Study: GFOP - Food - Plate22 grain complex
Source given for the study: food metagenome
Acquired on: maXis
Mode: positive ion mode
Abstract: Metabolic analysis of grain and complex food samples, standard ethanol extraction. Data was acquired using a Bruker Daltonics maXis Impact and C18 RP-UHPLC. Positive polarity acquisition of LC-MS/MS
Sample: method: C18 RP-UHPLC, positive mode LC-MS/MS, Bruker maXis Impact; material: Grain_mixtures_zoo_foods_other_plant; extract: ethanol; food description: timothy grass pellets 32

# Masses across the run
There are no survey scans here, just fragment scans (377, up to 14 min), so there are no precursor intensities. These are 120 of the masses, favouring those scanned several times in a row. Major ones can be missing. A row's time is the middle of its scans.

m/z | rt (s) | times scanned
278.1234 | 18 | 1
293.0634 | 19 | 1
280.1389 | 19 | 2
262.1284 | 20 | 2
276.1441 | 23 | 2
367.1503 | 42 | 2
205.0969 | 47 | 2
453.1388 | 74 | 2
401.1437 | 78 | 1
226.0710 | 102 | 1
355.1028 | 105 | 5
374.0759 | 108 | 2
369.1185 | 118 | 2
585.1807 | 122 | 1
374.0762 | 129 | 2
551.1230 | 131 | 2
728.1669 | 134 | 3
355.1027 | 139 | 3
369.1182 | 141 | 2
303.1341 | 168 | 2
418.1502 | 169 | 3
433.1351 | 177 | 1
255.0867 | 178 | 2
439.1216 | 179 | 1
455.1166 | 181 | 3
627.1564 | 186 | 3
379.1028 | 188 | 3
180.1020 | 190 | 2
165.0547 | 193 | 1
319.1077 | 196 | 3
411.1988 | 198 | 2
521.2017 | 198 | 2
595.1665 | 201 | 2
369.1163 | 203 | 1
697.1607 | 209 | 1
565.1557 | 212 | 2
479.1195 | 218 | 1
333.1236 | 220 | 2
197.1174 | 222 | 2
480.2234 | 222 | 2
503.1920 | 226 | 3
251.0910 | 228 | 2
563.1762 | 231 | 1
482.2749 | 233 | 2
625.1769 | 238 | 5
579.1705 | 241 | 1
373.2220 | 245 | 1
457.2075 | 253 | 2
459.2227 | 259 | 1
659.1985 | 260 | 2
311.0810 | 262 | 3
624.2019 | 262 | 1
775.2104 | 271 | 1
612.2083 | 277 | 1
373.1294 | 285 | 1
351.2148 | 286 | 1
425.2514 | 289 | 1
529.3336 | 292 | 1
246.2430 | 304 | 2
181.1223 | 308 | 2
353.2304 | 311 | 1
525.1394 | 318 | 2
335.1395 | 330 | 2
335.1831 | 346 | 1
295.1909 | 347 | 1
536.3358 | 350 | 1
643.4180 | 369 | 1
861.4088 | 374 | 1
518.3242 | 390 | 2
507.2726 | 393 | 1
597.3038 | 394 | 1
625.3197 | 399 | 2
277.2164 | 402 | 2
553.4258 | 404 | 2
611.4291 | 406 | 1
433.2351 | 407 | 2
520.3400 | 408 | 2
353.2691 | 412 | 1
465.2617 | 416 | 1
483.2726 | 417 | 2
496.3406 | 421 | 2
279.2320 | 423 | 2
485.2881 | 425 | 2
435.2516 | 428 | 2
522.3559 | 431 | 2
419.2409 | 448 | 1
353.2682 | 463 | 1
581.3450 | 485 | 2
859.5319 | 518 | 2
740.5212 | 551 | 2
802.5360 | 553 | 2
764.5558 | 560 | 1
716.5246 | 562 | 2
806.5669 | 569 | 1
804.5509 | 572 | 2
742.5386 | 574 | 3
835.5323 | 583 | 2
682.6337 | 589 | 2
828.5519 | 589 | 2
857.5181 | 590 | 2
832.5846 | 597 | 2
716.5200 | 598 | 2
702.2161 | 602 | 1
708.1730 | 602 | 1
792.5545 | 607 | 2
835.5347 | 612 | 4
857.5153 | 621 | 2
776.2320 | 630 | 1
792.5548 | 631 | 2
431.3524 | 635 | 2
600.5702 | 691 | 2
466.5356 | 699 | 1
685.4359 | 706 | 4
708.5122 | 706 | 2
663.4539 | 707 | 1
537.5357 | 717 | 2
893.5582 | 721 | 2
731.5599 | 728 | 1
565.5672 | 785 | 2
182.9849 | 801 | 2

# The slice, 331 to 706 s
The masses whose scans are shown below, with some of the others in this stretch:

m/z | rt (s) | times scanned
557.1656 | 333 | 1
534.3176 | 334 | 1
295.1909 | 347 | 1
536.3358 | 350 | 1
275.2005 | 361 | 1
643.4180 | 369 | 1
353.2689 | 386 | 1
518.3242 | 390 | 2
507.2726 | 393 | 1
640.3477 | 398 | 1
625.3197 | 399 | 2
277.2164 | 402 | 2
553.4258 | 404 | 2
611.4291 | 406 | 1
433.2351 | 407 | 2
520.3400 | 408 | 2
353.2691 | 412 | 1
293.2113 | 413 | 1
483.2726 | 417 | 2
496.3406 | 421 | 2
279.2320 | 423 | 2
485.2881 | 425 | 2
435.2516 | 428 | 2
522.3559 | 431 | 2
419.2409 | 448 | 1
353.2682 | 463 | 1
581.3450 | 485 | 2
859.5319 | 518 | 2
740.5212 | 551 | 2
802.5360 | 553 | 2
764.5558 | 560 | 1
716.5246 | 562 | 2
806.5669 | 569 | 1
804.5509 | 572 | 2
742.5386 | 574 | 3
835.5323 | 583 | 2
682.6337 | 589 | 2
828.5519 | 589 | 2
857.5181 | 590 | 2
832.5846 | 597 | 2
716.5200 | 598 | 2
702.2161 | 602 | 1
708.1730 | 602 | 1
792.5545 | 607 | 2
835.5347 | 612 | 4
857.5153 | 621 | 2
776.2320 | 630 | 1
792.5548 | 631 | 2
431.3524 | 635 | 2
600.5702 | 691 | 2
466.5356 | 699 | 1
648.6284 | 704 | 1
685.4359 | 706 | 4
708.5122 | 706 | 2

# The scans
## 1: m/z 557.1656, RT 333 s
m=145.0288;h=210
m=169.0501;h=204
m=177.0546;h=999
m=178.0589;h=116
Composition C28H29O12+; not identified further. (p = 0.91). Likely class: Cinnamic acids and derivatives.
Peak assignments:
- 145.0288 C9H5O2+
- 169.0501 C8H9O4+
- 177.0546 C10H9O3+

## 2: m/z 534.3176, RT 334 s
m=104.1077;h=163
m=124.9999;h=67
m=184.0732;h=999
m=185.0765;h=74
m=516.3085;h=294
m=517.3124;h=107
Lipid PC 18:2 (C26H48NO8P, [M+H]+); chains and positions are not fixed. (p = 0.91).
Peak assignments:
- 104.1077 C5H14NO+
- 124.9999 C2H6O4P+
- 184.0732 C5H15NO4P+
- 516.3085 C26H47NO7P+ (loss of H2O)

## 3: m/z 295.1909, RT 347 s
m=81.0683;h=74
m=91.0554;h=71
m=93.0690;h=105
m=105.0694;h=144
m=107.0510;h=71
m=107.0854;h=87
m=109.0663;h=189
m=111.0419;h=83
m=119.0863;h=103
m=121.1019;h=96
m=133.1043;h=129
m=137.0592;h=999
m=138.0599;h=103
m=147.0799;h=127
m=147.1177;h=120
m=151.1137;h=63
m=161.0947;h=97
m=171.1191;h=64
Ion formula probably C17H27O4+. This spectrum alone may not be enough to confirm it. (p = 0.64).
Peak assignments:
- 93.0690 C7H9+
- 105.0694 C8H9+
- 107.0854 C8H11+
- 119.0863 C9H11+
- 121.1019 C9H13+
- 137.0592 C8H9O2+
- 147.0799 C10H11O+
- 147.1177 C11H15+

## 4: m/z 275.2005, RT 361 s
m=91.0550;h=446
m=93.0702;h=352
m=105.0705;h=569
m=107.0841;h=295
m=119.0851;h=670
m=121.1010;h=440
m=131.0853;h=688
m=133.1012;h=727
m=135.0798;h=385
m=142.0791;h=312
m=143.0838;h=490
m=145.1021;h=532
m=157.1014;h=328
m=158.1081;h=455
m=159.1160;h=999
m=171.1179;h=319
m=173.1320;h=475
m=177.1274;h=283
Composition C18H27O2+; not identified further. (p = 1.00).
Structure candidates for C18H26O2 [M+H]+, most likely first:
- CC(=O)C=CC=C(C)C=CC12OC1(C)CCCC2(C)C (0.07)
- CC(=O)C=CC=C(C)C=CC1=C(C)C(O)CCC1(C)C (0.04)
- other (0.89)
Peak assignments:
- 91.0550 C7H7+
- 93.0702 C7H9+
- 105.0705 C8H9+
- 119.0851 C9H11+
- 121.1010 C9H13+
- 131.0853 C10H11+
- 133.1012 C10H13+
- 135.0798 C9H11O+
- 145.1021 C11H13+
- 157.1014 C12H13+
- 158.1081 C12H14+•
- 159.1160 C12H15+
- 171.1179 C13H15+
- 173.1320 C13H17+
- 177.1274 C12H17O+ (loss of C6H10O)

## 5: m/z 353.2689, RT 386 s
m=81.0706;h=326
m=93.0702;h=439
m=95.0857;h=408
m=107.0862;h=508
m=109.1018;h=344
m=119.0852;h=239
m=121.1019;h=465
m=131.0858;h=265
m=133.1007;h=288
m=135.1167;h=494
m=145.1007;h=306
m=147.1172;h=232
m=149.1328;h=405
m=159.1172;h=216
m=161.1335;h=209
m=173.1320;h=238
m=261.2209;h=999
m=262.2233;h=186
Composition C21H37O4+; not identified further. (p = 1.00).
Peak assignments:
- 81.0706 C6H9+
- 93.0702 C7H9+
- 95.0857 C7H11+
- 107.0862 C8H11+
- 109.1018 C8H13+
- 119.0852 C9H11+
- 121.1019 C9H13+
- 131.0858 C10H11+
- 133.1007 C10H13+
- 135.1167 C10H15+
- 145.1007 C11H13+
- 147.1172 C11H15+
- 149.1328 C11H17+
- 159.1172 C12H15+
- 161.1335 C12H17+
- 173.1320 C13H17+
- 261.2209 C18H29O+ (loss of C3H8O3)

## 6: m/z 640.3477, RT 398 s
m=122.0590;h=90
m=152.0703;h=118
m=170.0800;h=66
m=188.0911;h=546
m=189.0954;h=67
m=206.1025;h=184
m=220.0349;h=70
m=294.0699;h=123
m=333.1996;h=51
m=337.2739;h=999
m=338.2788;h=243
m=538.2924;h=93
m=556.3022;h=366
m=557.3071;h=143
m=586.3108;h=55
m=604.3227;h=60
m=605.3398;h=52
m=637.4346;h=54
C29H55NO12P+; most likely C29H54NO12P as [M+H]+. No structure assigned. (p = 0.97). Likely class: Glycerophospholipids.
Structure candidates for C29H54NO12P [M+H]+, most likely first:
- CCCCCC=CCC=CCCCCCCCC(=O)OCC(O)COP(=O)(O)OCCNCC1(O)OCC(O)C(O)C1O (0.44)
- CCCCCC=CCC=CCCCCCCCC(=O)OC(CO)COP(=O)(O)OCCNCC1(O)OCC(O)C(O)C1O (0.27)
- Hexosyl LPE 18:2, CCCCCC=CCC=CCCCCCCCC(=O)OC(CO)COP(=O)(O)OCCNC1OC(CO)C(O)C(O)C1O (0.06)
- other (0.23)
Peak assignments:
- 152.0703 C8H10NO2+
- 188.0911 C8H14NO4+
- 206.1025 C8H16NO5+
- 337.2739 C21H37O3+
- 538.2924 C28H45NO7P+
- 556.3022 C28H47NO8P+

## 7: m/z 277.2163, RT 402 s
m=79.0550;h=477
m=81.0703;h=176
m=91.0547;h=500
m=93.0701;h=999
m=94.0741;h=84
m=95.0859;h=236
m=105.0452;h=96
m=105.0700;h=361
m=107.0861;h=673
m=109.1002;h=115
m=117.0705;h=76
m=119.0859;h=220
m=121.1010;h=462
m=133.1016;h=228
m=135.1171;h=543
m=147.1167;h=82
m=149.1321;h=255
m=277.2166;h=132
Composition C18H29O2+; not identified further. (p = 1.00).
Peak assignments:
- 79.0550 C6H7+
- 81.0703 C6H9+
- 91.0547 C7H7+
- 93.0701 C7H9+
- 95.0859 C7H11+
- 105.0700 C8H9+
- 107.0861 C8H11+
- 117.0705 C9H9+
- 119.0859 C9H11+
- 121.1010 C9H13+
- 133.1016 C10H13+
- 135.1171 C10H15+
- 147.1167 C11H15+
- 149.1321 C11H17+
- 277.2166 precursor

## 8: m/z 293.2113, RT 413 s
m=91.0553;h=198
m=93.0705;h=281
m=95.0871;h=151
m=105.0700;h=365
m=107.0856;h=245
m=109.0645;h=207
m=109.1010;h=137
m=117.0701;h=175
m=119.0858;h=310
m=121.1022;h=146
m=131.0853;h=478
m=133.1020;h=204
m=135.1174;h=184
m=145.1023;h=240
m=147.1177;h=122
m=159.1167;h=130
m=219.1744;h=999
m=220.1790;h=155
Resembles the [M+H-H2O]+ spectrum of Walleminone (C=C1CC(O)C(O)C(C)C(=O)CC2C1CC2(C)C, m/z 235.1693); the precursor differs by +C3H6O. That gives C18H29O3+. Treat the relationship as a lead only.
Peak assignments:
- 93.0705 C7H9+
- 105.0700 C8H9+
- 107.0856 C8H11+
- 109.0645 C7H9O+
- 109.1010 C8H13+
- 117.0701 C9H9+
- 119.0858 C9H11+
- 121.1022 C9H13+
- 131.0853 C10H11+
- 133.1020 C10H13+
- 135.1174 C10H15+
- 147.1177 C11H15+
- 159.1167 C12H15+
- 219.1744 C15H23O+ (loss of C3H6O2)

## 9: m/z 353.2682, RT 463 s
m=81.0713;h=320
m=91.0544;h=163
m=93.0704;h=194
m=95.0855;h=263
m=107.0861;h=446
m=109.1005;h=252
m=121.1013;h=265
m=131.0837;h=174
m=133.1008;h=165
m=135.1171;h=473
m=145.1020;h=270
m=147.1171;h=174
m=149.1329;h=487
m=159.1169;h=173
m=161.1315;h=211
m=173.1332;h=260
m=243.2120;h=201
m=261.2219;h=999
C21H37O4+; most likely C21H36O4 as [M+H]+. No structure assigned. (p = 0.93).
Peak assignments:
- 91.0544 C7H7+
- 93.0704 C7H9+
- 95.0855 C7H11+
- 107.0861 C8H11+
- 109.1005 C8H13+
- 121.1013 C9H13+
- 133.1008 C10H13+
- 135.1171 C10H15+
- 145.1020 C11H13+
- 147.1171 C11H15+
- 149.1329 C11H17+
- 159.1169 C12H15+
- 173.1332 C13H17+
- 261.2219 C18H29O+ (loss of C3H8O3)

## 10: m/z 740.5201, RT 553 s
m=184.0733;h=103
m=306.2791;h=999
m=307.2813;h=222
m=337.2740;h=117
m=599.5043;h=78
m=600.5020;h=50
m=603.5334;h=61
Composition C41H75NO8P+; not identified further. (p = 1.00). Likely class: Glycerophospholipids.
Peak assignments:
- 184.0733 C5H15NO4P+
- 306.2791 C20H36NO+
- 337.2740 C21H37O3+
- 599.5043 C39H67O4+
- 603.5334 C39H71O4+

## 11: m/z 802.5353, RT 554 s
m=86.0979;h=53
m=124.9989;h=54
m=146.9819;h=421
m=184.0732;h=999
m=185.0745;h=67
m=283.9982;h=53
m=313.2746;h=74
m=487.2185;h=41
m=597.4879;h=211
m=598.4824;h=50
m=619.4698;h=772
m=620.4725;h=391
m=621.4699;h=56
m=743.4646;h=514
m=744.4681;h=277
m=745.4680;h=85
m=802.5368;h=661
Composition C44H78NNaO8P+; not identified further. (p = 0.94).
Peak assignments:
- 146.9819 C2H5NaO4P+
- 313.2746 C19H37O3+
- 597.4879 C39H65O4+
- 743.4646 C41H69NaO8P+ (loss of C3H9N)
- 744.4681 C41H70NaO8P+•
- 802.5368 precursor

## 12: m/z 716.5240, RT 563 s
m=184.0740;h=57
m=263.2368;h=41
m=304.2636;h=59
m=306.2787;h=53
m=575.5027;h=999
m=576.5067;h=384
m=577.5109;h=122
Composition C39H75NO8P+; not identified further. (p = 1.00). Likely class: Glycerophospholipids.
Peak assignments:
- 184.0740 C5H15NO4P+
- 263.2368 C18H31O+
- 304.2636 C20H34NO+
- 306.2787 C20H36NO+
- 575.5027 C37H67O4+

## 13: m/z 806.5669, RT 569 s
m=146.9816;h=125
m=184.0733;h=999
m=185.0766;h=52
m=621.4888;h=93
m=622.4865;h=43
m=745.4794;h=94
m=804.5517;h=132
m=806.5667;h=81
C46H81NO8P+; most likely C46H80NO8P as [M+H]+. No structure assigned. (p = 0.94). Likely class: Glycerophospholipids.
Peak assignments:
- 184.0733 C5H15NO4P+
- 621.4888 C41H65O4+
- 806.5667 precursor

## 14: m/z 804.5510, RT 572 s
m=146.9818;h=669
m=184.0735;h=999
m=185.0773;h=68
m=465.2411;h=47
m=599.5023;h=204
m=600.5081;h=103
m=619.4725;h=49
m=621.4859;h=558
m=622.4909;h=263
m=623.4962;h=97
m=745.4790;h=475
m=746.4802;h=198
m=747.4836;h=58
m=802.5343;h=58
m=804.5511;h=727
Composition C44H80NNaO8P+; not identified further. (p = 0.98).
Peak assignments:
- 146.9818 C2H5NaO4P+
- 465.2411 C25H38O6P+
- 600.5081 C33H72NNaO4P+
- 619.4725 C41H63O4+
- 745.4790 C41H71NaO8P+ (loss of C3H9N)
- 804.5511 precursor

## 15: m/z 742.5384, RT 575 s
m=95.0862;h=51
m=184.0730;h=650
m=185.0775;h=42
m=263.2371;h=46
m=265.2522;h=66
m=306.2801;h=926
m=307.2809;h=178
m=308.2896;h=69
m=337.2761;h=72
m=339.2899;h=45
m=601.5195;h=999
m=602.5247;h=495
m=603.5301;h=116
Composition C41H77NO8P+; not identified further. (p = 0.99). Likely class: Glycerophospholipids.
Peak assignments:
- 95.0862 C7H11+
- 184.0730 C5H15NO4P+
- 263.2371 C18H31O+
- 265.2522 C18H33O+
- 306.2801 C20H36NO+
- 339.2899 C21H39O3+
- 601.5195 C39H69O4+

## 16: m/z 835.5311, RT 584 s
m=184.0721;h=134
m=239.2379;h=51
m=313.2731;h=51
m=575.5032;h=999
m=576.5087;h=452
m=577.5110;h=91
C43H80O13P+; most likely C43H79O13P as [M+H]+. No structure assigned. (p = 0.94).
Peak assignments:
- 239.2379 C16H31O+
- 313.2731 C19H37O3+
- 575.5032 C37H67O4+

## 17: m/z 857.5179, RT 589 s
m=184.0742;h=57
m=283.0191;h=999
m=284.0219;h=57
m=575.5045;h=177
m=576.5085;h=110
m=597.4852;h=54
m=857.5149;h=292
C43H79NaO13P+; most likely C43H79O13P as [M+Na]+. No structure assigned. (p = 0.99).
Peak assignments:
- 283.0191 C6H13NaO9P+
- 575.5045 C37H67O4+
- 857.5149 precursor

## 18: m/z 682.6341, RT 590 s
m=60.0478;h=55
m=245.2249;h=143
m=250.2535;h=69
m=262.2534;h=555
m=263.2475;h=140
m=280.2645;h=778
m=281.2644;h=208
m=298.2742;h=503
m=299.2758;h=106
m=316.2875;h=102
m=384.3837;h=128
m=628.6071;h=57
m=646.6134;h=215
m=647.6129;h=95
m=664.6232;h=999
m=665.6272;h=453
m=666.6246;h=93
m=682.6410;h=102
C42H84NO5+; most likely C42H83NO5 as [M+H]+. No structure assigned. (p = 0.99). Likely class: Sphingolipids.
Peak assignments:
- 250.2535 C17H32N+
- 262.2534 C18H32N+
- 280.2645 C18H34NO+
- 298.2742 C18H36NO2+
- 384.3837 C24H50NO2+
- 646.6134 C42H80NO3+ (loss of 2 H2O)
- 664.6232 C42H82NO4+ (loss of H2O)
- 682.6410 precursor

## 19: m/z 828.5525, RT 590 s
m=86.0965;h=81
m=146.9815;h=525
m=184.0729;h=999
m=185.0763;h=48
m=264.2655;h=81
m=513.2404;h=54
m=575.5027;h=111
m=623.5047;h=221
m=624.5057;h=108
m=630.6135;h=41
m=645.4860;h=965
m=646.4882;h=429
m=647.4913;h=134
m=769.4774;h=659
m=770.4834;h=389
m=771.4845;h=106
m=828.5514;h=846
Composition C46H80NNaO8P+; not identified further. (p = 0.98). Likely class: Glycerophospholipids.
Peak assignments:
- 86.0965 C5H12N+
- 146.9815 C2H5NaO4P+
- 264.2655 C16H35NNa+
- 623.5047 C41H67O4+
- 769.4774 C43H71NaO8P+ (loss of C3H9N)
- 828.5514 precursor

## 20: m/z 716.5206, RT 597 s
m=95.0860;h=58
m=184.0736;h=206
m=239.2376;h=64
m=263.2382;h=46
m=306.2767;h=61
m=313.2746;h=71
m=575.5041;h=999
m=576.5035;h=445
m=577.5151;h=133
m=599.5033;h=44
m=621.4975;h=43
Composition C39H75NO8P+; not identified further. (p = 1.00). Likely class: Glycerophospholipids.
Peak assignments:
- 95.0860 C7H11+
- 184.0736 C5H15NO4P+
- 239.2376 C16H31O+
- 313.2746 C19H37O3+
- 575.5041 C37H67O4+

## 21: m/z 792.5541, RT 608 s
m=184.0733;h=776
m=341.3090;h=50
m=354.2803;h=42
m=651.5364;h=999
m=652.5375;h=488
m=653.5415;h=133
Composition C45H79NO8P+; not identified further. (p = 1.00). Likely class: Glycerophospholipids.
Peak assignments:
- 184.0733 C5H15NO4P+
- 354.2803 C24H36NO+
- 651.5364 C43H71O4+

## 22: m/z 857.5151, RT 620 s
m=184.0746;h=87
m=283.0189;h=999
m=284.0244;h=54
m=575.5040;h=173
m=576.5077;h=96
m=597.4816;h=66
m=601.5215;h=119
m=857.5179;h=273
C43H79NaO13P+; most likely C43H79O13P as [M+Na]+. No structure assigned. (p = 0.98). Likely class: Glycerophospholipids.
Peak assignments:
- 283.0189 C6H13NaO9P+
- 575.5040 C37H67O4+
- 857.5179 precursor

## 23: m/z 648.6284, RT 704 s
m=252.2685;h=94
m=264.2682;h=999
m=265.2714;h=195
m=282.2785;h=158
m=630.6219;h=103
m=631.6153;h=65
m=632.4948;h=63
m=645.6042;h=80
[M+H]+ of Cer 18:1;O2/24:1, C42H81NO3 (rule-based lipid annotation).
Peak assignments:
- 252.2685 C17H34N+
- 264.2682 C18H34N+
- 282.2785 C18H36NO+

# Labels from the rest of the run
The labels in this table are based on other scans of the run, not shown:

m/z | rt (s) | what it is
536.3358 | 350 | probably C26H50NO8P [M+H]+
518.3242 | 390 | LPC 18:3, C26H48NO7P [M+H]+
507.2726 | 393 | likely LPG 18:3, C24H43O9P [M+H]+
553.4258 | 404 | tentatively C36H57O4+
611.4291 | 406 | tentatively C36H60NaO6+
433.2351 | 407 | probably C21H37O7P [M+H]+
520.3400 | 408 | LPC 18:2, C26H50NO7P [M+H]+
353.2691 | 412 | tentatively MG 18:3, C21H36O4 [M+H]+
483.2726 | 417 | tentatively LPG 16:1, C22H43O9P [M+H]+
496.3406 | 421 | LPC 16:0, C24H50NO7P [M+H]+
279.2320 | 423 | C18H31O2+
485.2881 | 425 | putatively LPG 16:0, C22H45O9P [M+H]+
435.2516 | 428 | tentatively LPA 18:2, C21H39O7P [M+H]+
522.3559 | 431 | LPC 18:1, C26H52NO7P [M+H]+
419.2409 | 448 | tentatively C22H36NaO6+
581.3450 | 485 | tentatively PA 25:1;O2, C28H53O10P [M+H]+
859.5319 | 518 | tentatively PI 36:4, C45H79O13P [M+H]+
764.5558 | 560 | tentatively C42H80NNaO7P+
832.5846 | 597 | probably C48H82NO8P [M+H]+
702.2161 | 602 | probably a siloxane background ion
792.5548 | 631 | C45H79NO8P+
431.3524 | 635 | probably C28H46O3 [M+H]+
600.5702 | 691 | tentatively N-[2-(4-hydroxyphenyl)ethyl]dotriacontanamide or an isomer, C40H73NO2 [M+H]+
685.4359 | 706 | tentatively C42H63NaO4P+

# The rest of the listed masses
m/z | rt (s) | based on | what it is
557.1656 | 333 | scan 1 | C28H29O12+
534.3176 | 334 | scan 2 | PC 18:2, C26H48NO8P [M+H]+
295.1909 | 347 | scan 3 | tentatively C17H27O4+
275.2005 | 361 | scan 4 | C18H27O2+
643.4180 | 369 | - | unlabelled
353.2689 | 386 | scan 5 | C21H37O4+
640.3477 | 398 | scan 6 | probably C29H54NO12P [M+H]+
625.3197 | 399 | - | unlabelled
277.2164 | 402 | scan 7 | C18H29O2+
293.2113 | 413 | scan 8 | C18H29O3+
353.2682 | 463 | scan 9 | probably C21H36O4 [M+H]+
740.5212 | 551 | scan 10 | C41H75NO8P+
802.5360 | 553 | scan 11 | C44H78NNaO8P+
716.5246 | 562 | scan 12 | C39H75NO8P+
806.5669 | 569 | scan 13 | probably C46H80NO8P [M+H]+
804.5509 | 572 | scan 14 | C44H80NNaO8P+
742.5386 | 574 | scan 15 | C41H77NO8P+
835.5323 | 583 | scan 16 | probably C43H79O13P [M+H]+
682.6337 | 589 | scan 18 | probably C42H83NO5 [M+H]+
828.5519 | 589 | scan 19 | C46H80NNaO8P+
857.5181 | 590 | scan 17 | probably C43H79O13P [M+Na]+
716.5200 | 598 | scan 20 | C39H75NO8P+
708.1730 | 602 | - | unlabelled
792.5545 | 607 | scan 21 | C45H79NO8P+
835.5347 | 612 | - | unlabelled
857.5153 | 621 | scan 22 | probably C43H79O13P [M+Na]+
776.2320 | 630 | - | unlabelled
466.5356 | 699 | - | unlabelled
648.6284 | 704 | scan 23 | Cer 18:1;O2/24:1, C42H81NO3 [M+H]+
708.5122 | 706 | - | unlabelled